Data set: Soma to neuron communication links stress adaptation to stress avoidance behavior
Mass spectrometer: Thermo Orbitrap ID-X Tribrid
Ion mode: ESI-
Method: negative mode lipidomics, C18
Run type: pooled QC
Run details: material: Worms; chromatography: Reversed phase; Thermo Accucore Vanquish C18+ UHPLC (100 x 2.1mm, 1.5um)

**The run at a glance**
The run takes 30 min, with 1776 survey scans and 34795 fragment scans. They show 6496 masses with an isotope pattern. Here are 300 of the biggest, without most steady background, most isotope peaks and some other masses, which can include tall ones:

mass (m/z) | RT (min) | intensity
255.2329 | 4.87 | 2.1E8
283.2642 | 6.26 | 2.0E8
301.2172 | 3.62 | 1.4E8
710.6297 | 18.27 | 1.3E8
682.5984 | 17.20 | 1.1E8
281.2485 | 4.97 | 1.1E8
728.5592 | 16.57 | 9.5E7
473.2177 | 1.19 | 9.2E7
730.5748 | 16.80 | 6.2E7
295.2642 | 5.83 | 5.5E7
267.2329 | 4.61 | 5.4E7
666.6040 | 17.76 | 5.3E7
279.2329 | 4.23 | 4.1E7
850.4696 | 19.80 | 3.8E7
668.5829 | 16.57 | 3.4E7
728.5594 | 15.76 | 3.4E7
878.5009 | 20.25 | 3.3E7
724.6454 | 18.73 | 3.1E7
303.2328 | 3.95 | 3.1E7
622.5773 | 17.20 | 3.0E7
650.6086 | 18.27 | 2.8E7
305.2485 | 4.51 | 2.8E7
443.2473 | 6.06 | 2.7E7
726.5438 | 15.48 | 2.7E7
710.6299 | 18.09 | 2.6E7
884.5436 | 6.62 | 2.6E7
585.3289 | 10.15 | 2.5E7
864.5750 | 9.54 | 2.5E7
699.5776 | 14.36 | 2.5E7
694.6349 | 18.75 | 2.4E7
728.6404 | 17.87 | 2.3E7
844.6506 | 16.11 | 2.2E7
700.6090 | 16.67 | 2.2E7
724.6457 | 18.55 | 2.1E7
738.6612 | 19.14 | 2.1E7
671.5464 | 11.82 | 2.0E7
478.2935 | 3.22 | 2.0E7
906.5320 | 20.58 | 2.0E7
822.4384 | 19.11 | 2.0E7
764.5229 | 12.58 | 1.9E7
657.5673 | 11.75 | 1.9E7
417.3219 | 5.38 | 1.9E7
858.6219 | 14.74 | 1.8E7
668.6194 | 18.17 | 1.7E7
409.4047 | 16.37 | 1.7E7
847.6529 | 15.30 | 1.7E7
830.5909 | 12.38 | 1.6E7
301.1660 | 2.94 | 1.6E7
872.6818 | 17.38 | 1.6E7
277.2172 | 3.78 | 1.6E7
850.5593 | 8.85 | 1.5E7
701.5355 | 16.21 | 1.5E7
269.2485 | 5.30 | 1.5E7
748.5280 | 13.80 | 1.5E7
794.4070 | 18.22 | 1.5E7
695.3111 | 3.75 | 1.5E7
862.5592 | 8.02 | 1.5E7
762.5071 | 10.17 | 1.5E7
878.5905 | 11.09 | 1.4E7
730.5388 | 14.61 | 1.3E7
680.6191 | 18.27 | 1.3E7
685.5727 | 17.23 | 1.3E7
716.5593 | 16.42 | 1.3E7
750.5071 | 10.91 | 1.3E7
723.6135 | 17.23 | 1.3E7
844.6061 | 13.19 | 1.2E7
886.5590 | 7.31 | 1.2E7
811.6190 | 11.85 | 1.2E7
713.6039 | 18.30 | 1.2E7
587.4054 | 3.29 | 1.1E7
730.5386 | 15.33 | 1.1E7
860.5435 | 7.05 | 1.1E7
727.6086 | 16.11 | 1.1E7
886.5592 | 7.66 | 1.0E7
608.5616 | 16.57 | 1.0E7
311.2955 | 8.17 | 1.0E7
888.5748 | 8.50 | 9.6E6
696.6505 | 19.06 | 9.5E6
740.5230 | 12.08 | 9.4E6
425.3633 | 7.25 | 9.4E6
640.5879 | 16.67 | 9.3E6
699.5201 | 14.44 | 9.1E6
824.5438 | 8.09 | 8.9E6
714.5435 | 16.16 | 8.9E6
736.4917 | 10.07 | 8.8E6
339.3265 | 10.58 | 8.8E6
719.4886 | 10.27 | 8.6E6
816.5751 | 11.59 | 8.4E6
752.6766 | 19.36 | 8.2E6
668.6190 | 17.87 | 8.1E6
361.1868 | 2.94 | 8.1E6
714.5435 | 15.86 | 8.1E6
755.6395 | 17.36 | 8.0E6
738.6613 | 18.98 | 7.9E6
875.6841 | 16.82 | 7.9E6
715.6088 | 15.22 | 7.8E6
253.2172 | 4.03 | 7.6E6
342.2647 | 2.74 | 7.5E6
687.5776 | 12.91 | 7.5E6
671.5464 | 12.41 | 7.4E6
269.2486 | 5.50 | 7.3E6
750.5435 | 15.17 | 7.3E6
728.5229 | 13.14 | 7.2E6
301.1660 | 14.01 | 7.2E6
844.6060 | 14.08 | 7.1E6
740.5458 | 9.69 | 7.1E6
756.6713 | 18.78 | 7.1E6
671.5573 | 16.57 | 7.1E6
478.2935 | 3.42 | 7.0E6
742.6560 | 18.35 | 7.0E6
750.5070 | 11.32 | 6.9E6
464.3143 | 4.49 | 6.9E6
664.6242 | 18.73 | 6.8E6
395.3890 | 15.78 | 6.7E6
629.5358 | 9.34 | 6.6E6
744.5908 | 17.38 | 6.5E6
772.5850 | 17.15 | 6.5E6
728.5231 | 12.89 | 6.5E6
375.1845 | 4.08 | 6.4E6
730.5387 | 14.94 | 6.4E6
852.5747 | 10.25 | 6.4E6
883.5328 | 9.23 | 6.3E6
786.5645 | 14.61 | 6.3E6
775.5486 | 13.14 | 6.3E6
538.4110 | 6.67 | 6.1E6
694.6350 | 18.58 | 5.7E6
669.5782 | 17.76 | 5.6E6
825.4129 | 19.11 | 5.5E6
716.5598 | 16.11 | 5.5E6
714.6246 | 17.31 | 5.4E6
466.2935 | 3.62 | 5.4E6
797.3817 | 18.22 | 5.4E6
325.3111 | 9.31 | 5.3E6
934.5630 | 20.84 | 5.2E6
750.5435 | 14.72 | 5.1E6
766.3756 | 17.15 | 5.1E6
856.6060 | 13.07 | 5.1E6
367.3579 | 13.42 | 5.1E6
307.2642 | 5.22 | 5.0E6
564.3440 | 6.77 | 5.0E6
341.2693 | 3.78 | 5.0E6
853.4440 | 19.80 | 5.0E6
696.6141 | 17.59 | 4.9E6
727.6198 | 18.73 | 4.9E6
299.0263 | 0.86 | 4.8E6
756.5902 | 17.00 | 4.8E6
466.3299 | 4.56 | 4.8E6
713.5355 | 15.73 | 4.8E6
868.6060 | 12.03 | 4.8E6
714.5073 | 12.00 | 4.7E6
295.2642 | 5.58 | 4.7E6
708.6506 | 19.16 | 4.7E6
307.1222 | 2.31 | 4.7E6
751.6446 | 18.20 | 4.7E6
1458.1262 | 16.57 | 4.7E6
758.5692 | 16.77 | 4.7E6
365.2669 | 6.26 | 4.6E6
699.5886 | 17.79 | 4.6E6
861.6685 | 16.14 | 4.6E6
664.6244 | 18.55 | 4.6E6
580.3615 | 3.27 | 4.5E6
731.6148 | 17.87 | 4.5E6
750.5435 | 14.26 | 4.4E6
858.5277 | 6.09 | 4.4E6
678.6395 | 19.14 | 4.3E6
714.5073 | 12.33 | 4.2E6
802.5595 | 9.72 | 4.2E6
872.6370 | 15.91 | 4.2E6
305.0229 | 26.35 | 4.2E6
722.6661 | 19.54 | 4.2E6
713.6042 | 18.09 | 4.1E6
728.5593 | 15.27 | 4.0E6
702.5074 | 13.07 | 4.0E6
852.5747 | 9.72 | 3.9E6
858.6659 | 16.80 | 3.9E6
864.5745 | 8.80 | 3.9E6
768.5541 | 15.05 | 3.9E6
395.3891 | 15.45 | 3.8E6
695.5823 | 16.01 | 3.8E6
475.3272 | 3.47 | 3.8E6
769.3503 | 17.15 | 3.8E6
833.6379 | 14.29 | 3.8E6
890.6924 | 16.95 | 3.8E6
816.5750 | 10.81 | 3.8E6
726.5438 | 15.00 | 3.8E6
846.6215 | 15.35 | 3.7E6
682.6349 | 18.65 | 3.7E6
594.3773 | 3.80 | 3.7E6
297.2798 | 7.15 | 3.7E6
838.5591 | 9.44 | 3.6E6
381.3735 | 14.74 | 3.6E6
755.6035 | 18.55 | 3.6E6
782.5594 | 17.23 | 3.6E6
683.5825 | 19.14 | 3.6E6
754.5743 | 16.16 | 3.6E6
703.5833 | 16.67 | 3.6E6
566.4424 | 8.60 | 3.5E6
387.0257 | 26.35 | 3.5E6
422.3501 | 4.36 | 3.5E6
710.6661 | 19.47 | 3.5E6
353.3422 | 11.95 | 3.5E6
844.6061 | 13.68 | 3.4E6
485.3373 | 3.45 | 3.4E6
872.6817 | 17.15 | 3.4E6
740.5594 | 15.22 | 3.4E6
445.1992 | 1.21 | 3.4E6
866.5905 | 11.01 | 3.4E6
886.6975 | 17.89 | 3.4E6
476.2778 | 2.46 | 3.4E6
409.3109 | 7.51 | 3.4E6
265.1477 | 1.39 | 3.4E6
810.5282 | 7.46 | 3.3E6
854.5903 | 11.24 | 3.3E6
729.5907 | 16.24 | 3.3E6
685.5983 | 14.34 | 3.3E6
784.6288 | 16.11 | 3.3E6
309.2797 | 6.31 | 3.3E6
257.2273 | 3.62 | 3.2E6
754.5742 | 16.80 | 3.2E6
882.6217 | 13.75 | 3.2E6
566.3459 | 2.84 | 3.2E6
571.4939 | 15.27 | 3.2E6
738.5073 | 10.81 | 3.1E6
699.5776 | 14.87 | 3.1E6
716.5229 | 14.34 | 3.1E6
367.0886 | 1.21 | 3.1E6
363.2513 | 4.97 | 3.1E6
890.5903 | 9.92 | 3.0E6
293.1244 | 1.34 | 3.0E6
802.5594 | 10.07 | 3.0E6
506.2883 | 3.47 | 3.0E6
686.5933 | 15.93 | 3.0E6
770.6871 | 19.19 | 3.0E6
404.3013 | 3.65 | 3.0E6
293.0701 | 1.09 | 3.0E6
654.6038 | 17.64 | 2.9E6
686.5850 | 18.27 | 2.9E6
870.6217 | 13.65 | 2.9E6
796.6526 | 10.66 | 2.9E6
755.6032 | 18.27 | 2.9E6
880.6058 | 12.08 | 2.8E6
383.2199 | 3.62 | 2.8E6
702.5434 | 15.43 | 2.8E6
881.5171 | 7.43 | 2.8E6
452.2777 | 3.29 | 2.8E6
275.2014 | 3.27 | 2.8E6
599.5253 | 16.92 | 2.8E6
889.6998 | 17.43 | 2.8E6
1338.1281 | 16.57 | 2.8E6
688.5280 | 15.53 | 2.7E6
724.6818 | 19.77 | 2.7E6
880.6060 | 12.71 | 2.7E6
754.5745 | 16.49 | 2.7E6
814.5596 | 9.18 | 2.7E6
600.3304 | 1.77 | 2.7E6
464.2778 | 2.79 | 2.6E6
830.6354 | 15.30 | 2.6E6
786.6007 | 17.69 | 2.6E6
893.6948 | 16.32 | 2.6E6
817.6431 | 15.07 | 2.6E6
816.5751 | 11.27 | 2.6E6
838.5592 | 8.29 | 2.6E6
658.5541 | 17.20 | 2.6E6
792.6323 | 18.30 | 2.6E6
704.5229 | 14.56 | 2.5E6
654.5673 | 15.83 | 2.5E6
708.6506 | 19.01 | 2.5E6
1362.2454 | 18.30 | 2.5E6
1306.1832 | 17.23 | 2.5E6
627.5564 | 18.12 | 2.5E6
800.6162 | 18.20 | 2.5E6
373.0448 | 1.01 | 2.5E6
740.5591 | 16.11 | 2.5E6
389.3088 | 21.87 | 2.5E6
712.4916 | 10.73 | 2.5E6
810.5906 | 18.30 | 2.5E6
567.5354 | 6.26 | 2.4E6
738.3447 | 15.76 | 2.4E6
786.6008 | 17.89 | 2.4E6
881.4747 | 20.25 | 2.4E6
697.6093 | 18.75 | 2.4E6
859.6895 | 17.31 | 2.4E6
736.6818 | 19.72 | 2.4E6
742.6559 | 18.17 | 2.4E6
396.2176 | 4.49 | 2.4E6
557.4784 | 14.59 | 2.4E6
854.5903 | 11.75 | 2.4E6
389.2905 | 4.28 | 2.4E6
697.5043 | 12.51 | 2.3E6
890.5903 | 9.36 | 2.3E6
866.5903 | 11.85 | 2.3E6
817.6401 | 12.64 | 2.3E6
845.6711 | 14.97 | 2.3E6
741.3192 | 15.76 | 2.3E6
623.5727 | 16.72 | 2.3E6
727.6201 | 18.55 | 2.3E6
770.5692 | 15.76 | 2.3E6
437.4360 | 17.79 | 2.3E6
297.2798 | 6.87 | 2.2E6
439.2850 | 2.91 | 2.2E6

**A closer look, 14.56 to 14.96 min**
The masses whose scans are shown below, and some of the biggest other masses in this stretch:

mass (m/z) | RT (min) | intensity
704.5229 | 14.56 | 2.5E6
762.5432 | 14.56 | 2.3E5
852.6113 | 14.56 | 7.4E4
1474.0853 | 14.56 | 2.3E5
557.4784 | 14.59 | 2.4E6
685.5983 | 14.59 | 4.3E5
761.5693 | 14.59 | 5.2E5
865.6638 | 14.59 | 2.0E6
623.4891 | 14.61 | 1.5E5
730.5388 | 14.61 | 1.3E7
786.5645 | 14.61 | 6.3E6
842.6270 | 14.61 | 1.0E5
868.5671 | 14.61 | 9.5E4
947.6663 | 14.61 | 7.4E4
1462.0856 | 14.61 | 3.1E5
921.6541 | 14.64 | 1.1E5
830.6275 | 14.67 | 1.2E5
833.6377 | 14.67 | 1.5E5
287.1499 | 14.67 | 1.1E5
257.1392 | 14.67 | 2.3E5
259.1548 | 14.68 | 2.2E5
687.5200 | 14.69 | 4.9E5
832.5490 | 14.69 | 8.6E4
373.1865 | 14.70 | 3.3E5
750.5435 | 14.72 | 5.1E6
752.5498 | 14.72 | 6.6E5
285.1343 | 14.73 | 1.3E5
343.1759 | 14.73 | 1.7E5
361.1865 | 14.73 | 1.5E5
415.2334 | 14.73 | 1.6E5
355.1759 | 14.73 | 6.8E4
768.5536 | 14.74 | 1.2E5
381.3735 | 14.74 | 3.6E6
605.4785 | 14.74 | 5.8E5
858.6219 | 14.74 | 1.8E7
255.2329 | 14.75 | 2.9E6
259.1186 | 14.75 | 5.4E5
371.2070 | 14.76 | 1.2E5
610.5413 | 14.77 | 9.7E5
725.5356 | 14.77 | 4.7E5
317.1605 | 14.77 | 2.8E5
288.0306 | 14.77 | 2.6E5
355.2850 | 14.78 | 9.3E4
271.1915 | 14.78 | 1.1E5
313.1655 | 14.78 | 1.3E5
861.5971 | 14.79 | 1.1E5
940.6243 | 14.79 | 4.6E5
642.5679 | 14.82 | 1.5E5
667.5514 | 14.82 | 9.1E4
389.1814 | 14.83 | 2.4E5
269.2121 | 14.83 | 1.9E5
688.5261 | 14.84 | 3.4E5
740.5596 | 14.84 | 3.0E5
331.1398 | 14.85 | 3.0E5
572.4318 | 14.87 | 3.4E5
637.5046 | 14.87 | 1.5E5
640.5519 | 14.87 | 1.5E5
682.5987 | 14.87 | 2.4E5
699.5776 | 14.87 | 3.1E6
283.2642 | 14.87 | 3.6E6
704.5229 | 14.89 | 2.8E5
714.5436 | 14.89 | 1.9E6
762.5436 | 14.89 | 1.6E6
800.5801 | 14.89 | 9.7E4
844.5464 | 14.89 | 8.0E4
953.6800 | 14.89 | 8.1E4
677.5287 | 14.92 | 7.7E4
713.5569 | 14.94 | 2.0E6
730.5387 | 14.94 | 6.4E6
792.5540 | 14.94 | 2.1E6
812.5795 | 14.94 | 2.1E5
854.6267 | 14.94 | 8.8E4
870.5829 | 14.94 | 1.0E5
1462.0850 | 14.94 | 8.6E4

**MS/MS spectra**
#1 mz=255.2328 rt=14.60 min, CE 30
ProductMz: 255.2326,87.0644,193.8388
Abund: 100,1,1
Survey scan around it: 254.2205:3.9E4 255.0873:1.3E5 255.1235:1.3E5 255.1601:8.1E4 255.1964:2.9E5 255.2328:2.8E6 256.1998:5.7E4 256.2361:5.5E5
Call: Best ion formula, uncertain: C16H31O2-. This scan alone may not settle the call.

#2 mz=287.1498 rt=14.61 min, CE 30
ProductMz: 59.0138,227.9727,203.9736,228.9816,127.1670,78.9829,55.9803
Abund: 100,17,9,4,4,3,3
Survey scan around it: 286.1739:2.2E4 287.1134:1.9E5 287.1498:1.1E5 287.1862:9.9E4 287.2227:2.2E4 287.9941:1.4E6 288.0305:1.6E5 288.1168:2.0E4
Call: Best ion formula, uncertain: C14H23O6-. The spectrum may be mixed.
Annotated peaks: 59.0138 C2H3O2-

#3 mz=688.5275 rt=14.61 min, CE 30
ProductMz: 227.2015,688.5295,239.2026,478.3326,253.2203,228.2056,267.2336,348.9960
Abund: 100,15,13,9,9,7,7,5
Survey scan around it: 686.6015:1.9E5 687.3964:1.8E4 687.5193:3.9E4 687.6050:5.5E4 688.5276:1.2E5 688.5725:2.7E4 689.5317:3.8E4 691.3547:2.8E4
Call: Ion C38H75NO7P-, likely [M-H]- of C38H76NO7P; structure open. Class: Glycerophospholipids.
Annotated peaks: 688.5295 precursor | 267.2336 C17H31O2- | 239.2026 C15H27O2- | 227.2015 C14H27O2-

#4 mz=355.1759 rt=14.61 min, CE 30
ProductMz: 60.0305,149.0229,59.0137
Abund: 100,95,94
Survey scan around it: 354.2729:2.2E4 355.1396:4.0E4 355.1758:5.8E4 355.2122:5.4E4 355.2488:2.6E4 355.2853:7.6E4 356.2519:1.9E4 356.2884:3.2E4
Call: Best ion formula, uncertain: C18H27O7-. This scan alone may not settle the call. The spectrum may be mixed.

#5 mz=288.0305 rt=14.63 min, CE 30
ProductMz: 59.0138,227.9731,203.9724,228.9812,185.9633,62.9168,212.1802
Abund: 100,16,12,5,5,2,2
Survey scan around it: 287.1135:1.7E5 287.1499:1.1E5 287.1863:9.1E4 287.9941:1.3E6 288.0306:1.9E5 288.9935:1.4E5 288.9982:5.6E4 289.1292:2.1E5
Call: Ranked ion formulas (unconfirmed): C11H12Cl2N3O2-, score 0.10. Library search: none. The spectrum may be mixed.

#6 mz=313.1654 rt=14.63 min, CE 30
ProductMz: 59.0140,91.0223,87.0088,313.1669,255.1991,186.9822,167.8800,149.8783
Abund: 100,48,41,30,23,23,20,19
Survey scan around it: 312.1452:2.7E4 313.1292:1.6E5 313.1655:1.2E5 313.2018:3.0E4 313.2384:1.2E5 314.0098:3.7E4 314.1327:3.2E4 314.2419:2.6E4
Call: Best ion formula, uncertain: C16H25O6-. This scan alone may not settle the call. The spectrum may be mixed.
Annotated peaks: 313.1669 precursor | 87.0088 C3H3O3- | 59.0140 C2H3O2-

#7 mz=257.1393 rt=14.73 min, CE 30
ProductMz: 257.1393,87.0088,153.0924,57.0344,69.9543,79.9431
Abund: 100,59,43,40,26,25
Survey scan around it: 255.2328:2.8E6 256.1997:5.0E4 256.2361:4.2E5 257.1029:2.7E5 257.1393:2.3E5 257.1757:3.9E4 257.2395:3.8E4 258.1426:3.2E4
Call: The ion is C13H21O5-.
Annotated peaks: 257.1393 precursor | 153.0924 C9H13O2- | 87.0088 C3H3O3- | 57.0344 C3H5O-

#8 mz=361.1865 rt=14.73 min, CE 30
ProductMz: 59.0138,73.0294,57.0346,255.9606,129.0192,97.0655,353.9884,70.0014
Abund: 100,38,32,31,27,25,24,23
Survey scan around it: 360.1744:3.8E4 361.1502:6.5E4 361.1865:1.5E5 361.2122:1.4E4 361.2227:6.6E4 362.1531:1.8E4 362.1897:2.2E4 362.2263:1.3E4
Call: The ion is C17H29O8-.
Annotated peaks: 129.0192 C5H5O4- | 97.0655 C6H9O- | 73.0294 C3H5O2- | 59.0138 C2H3O2- | 57.0346 C3H5O-

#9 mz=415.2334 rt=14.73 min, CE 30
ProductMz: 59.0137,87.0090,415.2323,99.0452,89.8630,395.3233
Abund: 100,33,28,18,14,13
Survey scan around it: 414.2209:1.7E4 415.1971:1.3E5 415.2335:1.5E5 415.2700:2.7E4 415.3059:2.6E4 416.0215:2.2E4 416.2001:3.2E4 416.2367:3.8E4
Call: The ion is C21H35O8-.
Annotated peaks: 415.2323 precursor | 99.0452 C5H7O2- | 87.0090 C3H3O3- | 59.0137 C2H3O2-

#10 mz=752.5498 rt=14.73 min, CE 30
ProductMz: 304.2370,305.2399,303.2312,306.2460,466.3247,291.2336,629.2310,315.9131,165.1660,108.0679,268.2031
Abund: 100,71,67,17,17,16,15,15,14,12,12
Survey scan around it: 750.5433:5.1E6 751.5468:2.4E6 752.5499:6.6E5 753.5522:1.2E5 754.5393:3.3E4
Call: The ion is C43H77NO7P-. What was isolated is the M+2 isotope of that ion.

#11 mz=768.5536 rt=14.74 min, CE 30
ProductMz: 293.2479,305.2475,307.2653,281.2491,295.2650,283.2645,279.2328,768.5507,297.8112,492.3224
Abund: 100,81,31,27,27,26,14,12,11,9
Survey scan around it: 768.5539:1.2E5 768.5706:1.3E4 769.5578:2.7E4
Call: Ion C43H79NO8P-, likely [M-H]- of C43H80NO8P; structure open. Class: Glycerophospholipids.
Annotated peaks: 768.5507 precursor | 295.2650 C19H35O2- | 293.2479 C19H33O2- | 283.2645 C18H35O2- | 281.2491 C18H33O2- | 279.2328 C18H31O2-

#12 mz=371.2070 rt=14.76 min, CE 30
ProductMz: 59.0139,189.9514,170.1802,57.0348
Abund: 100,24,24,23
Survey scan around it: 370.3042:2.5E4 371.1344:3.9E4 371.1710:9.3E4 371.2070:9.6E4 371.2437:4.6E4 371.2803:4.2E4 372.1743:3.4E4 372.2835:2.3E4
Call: The ion is C19H31O7-.
Annotated peaks: 59.0139 C2H3O2- | 57.0348 C3H5O-

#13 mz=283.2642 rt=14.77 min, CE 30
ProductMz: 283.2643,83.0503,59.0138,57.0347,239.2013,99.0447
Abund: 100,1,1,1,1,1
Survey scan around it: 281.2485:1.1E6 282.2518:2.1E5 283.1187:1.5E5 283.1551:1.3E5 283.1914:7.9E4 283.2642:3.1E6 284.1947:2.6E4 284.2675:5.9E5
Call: The ion is C18H35O2-. Class: Fatty Acyls.
Annotated peaks: 283.2643 precursor | 239.2013 C15H27O2- | 99.0447 C5H7O2- | 83.0503 C5H7O- | 59.0138 C2H3O2- | 57.0347 C3H5O-

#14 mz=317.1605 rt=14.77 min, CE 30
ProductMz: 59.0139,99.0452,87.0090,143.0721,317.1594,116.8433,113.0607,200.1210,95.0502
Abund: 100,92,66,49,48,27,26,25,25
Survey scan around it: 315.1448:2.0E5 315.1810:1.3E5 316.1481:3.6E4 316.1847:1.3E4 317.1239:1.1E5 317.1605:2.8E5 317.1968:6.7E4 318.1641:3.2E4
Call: The ion is C15H25O7-.
Annotated peaks: 317.1594 precursor | 200.1210 C14H16O-• | 143.0721 C7H11O3- | 113.0607 C6H9O2- | 99.0452 C5H7O2- | 95.0502 C6H7O- | 87.0090 C3H3O3- | 59.0139 C2H3O2-

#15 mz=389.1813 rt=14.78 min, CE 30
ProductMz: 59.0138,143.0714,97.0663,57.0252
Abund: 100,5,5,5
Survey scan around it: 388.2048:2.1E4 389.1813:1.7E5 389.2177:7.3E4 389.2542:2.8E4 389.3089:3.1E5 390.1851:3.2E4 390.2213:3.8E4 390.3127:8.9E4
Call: The ion is C18H29O9-.
Annotated peaks: 143.0714 C7H11O3- | 97.0663 C6H9O- | 59.0138 C2H3O2-

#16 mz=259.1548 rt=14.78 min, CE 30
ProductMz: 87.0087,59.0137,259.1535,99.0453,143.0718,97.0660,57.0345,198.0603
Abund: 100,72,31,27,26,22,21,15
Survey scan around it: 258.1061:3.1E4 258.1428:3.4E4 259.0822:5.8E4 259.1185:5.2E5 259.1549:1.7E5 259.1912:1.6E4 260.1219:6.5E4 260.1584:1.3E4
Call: The ion is C13H23O5-.
Annotated peaks: 259.1535 precursor | 143.0718 C7H11O3- | 99.0453 C5H7O2- | 97.0660 C6H9O- | 87.0087 C3H3O3- | 59.0137 C2H3O2- | 57.0345 C3H5O-

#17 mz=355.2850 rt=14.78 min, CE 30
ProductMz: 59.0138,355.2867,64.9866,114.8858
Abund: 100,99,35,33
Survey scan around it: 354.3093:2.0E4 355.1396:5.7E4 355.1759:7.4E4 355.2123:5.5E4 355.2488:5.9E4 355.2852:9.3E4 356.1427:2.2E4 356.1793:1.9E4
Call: The ion is C21H39O4-.
Annotated peaks: 355.2867 precursor | 59.0138 C2H3O2-

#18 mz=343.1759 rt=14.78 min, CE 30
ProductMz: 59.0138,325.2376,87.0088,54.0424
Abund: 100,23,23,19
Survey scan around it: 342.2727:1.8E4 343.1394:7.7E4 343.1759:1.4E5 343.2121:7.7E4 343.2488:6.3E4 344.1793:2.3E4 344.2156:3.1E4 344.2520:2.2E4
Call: The ion is C17H27O7-.
Annotated peaks: 87.0088 C3H3O3- | 59.0138 C2H3O2-

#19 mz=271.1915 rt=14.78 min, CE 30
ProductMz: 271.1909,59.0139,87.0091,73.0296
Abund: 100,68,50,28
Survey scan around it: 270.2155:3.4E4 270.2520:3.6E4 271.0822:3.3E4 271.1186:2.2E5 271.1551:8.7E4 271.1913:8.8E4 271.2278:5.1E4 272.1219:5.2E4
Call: The ion is C15H27O4-.
Annotated peaks: 271.1909 precursor | 87.0091 C3H3O3- | 73.0296 C3H5O2- | 59.0139 C2H3O2-

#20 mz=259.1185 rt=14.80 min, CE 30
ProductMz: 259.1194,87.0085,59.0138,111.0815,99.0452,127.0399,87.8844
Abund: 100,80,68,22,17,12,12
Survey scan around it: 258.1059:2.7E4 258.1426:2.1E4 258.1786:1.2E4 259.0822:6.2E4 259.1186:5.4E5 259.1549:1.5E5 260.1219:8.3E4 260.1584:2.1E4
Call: The ion is C12H19O6-.
Annotated peaks: 259.1194 precursor | 127.0399 C6H7O3- | 111.0815 C7H11O- | 99.0452 C5H7O2- | 87.0085 C3H3O3- | 59.0138 C2H3O2-

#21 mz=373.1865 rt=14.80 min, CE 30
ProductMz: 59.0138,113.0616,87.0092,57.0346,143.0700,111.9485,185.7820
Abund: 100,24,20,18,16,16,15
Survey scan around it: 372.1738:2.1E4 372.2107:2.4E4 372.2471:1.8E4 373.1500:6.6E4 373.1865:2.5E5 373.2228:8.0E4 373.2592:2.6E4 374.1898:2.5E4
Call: The ion is C18H29O8-.
Annotated peaks: 113.0616 C6H9O2- | 87.0092 C3H3O3- | 59.0138 C2H3O2- | 57.0346 C3H5O-

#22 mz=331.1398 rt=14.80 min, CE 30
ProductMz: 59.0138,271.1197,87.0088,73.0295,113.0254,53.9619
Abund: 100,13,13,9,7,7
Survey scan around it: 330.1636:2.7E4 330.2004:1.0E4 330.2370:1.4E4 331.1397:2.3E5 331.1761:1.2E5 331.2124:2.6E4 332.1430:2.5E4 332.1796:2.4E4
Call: The ion is C15H23O8-.
Annotated peaks: 271.1197 C13H19O6- | 113.0254 C5H5O3- | 87.0088 C3H3O3- | 73.0295 C3H5O2- | 59.0138 C2H3O2-

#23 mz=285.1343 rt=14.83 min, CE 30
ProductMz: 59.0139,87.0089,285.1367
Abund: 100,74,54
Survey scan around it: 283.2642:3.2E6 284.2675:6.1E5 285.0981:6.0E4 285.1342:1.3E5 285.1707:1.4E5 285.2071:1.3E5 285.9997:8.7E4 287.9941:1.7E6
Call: The ion is C14H21O6-.
Annotated peaks: 285.1367 precursor | 87.0089 C3H3O3- | 59.0139 C2H3O2-

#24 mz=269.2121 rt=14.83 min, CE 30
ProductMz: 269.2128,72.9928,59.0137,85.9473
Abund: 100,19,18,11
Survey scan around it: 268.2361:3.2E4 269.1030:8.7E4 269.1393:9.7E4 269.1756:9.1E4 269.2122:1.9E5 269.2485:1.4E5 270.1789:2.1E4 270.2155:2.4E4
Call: The ion is C16H29O3-.
Annotated peaks: 269.2128 precursor | 72.9928 C2HO3- | 59.0137 C2H3O2-

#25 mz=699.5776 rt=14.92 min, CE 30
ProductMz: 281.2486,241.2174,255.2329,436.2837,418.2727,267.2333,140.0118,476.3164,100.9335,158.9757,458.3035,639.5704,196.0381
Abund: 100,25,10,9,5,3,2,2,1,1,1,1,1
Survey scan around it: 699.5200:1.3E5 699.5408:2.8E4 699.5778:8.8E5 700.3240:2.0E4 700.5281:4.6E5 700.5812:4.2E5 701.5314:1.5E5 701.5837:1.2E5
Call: Precursor ion composition C41H79O8-; no structure assigned.
Annotated peaks: 281.2486 C18H33O2- | 255.2329 C16H31O2- | 241.2174 C15H29O2-

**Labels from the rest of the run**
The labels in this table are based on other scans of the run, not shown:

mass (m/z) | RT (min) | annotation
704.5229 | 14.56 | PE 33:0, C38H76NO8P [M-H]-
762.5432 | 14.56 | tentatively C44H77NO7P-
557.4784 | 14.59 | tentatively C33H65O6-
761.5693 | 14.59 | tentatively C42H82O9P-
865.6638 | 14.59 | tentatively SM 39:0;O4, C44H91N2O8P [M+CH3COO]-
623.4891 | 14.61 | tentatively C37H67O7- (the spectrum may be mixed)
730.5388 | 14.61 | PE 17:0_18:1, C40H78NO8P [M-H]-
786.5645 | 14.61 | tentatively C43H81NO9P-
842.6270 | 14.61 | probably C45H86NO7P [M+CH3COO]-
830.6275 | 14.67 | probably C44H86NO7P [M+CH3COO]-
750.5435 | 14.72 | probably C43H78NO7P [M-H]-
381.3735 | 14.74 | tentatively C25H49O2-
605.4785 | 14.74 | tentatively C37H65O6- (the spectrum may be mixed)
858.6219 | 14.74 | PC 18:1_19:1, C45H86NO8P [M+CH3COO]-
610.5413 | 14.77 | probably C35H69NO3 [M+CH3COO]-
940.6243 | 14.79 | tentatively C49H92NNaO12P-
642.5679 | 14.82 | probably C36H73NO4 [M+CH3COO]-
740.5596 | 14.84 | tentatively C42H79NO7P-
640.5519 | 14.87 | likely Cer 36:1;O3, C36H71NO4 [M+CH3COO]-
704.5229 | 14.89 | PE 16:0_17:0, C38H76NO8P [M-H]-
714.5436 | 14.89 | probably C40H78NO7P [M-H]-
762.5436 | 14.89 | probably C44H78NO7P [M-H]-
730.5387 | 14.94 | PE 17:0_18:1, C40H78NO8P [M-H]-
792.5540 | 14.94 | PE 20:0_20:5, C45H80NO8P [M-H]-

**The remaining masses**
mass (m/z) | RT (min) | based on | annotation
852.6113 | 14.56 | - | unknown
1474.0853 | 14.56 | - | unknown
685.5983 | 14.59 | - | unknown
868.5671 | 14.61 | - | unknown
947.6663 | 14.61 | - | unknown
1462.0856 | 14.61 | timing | probably [2M-H]- of the molecule that gives 730.5388 (PE 17:0_18:1)
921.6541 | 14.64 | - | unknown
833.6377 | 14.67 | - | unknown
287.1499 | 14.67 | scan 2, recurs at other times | tentatively C14H23O6- (the spectrum may be mixed) (perhaps background, or a peak's tail)
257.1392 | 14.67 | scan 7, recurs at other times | C13H21O5- (perhaps background, or a peak's tail)
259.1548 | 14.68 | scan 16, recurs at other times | C13H23O5- (perhaps background, or a peak's tail)
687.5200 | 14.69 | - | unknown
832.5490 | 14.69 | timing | probably [M-H+CH3COONa]- of the molecule that gives 750.5435 (C43H78NO7P)
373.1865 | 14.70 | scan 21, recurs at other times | C18H29O8- (perhaps background, or a peak's tail)
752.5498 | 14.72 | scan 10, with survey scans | probably an isotope peak of 750.5435
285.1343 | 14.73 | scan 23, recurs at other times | C14H21O6- (perhaps background, or a peak's tail)
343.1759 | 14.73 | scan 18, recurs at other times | C17H27O7- (perhaps background, or a peak's tail)
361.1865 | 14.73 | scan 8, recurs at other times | C17H29O8- (perhaps background, or a peak's tail)
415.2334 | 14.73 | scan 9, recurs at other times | C21H35O8- (perhaps background, or a peak's tail)
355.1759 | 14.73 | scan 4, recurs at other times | tentatively C18H27O7- (the spectrum may be mixed) (perhaps background, or a peak's tail)
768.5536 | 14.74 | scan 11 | probably C43H80NO8P [M-H]-
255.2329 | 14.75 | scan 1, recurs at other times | tentatively C16H31O2- (perhaps background, or a peak's tail)
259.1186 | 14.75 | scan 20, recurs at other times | C12H19O6- (perhaps background, or a peak's tail)
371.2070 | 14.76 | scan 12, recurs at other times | C19H31O7- (perhaps background, or a peak's tail)
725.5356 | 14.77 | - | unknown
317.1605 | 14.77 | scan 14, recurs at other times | C15H25O7- (perhaps background, or a peak's tail)
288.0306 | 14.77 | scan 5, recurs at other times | unknown (perhaps background, or a peak's tail)
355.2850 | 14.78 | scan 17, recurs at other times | C21H39O4- (perhaps background, or a peak's tail)
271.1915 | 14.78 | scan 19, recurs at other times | C15H27O4- (perhaps background, or a peak's tail)
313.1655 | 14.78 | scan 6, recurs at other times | tentatively C16H25O6- (the spectrum may be mixed) (perhaps background, or a peak's tail)
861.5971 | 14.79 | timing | probably [M+NO3]- of the molecule that gives 858.6219 (PC 18:1_19:1)
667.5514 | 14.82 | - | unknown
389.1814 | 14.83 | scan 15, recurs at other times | C18H29O9- (perhaps background, or a peak's tail)
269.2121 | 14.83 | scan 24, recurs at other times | C16H29O3- (perhaps background, or a peak's tail)
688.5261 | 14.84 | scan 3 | probably C38H76NO7P [M-H]-
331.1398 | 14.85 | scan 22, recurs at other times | C15H23O8- (perhaps background, or a peak's tail)
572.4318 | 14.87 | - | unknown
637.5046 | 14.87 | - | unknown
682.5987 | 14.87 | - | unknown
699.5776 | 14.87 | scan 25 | C41H79O8-
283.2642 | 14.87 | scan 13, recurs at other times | C18H35O2- (perhaps background, or a peak's tail)
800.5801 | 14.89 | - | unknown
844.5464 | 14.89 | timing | probably [M-H+CH3COONa]- of the molecule that gives 762.5436 (C44H78NO7P)
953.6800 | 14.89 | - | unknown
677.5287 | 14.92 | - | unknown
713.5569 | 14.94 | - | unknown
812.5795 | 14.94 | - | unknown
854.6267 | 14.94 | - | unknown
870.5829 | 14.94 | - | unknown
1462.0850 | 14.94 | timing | probably [2M-H]- of the molecule that gives 730.5387 (PE 17:0_18:1)

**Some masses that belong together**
- At 14.61 min, 2 masses probably come from one molecule, PE 17:0_18:1 (C40H78NO8P): 730.5388 [M-H]- and 1462.0856 [2M-H]-.
- At 14.72 min, 2 masses probably come from one molecule, C43H78NO7P: 750.5435 [M-H]- and 832.5490 [M-H+CH3COONa]-.
- At 14.74 min, 2 masses probably come from one molecule, PC 18:1_19:1 (C45H86NO8P): 858.6219 [M+CH3COO]- and 861.5971 [M+NO3]-.
- At 14.89 min, 2 masses probably come from one molecule, C44H78NO7P: 762.5436 [M-H]- and 844.5464 [M-H+CH3COONa]-.
- At 14.94 min, 2 masses probably come from one molecule, PE 17:0_18:1 (C40H78NO8P): 730.5387 [M-H]- and 1462.0850 [2M-H]-.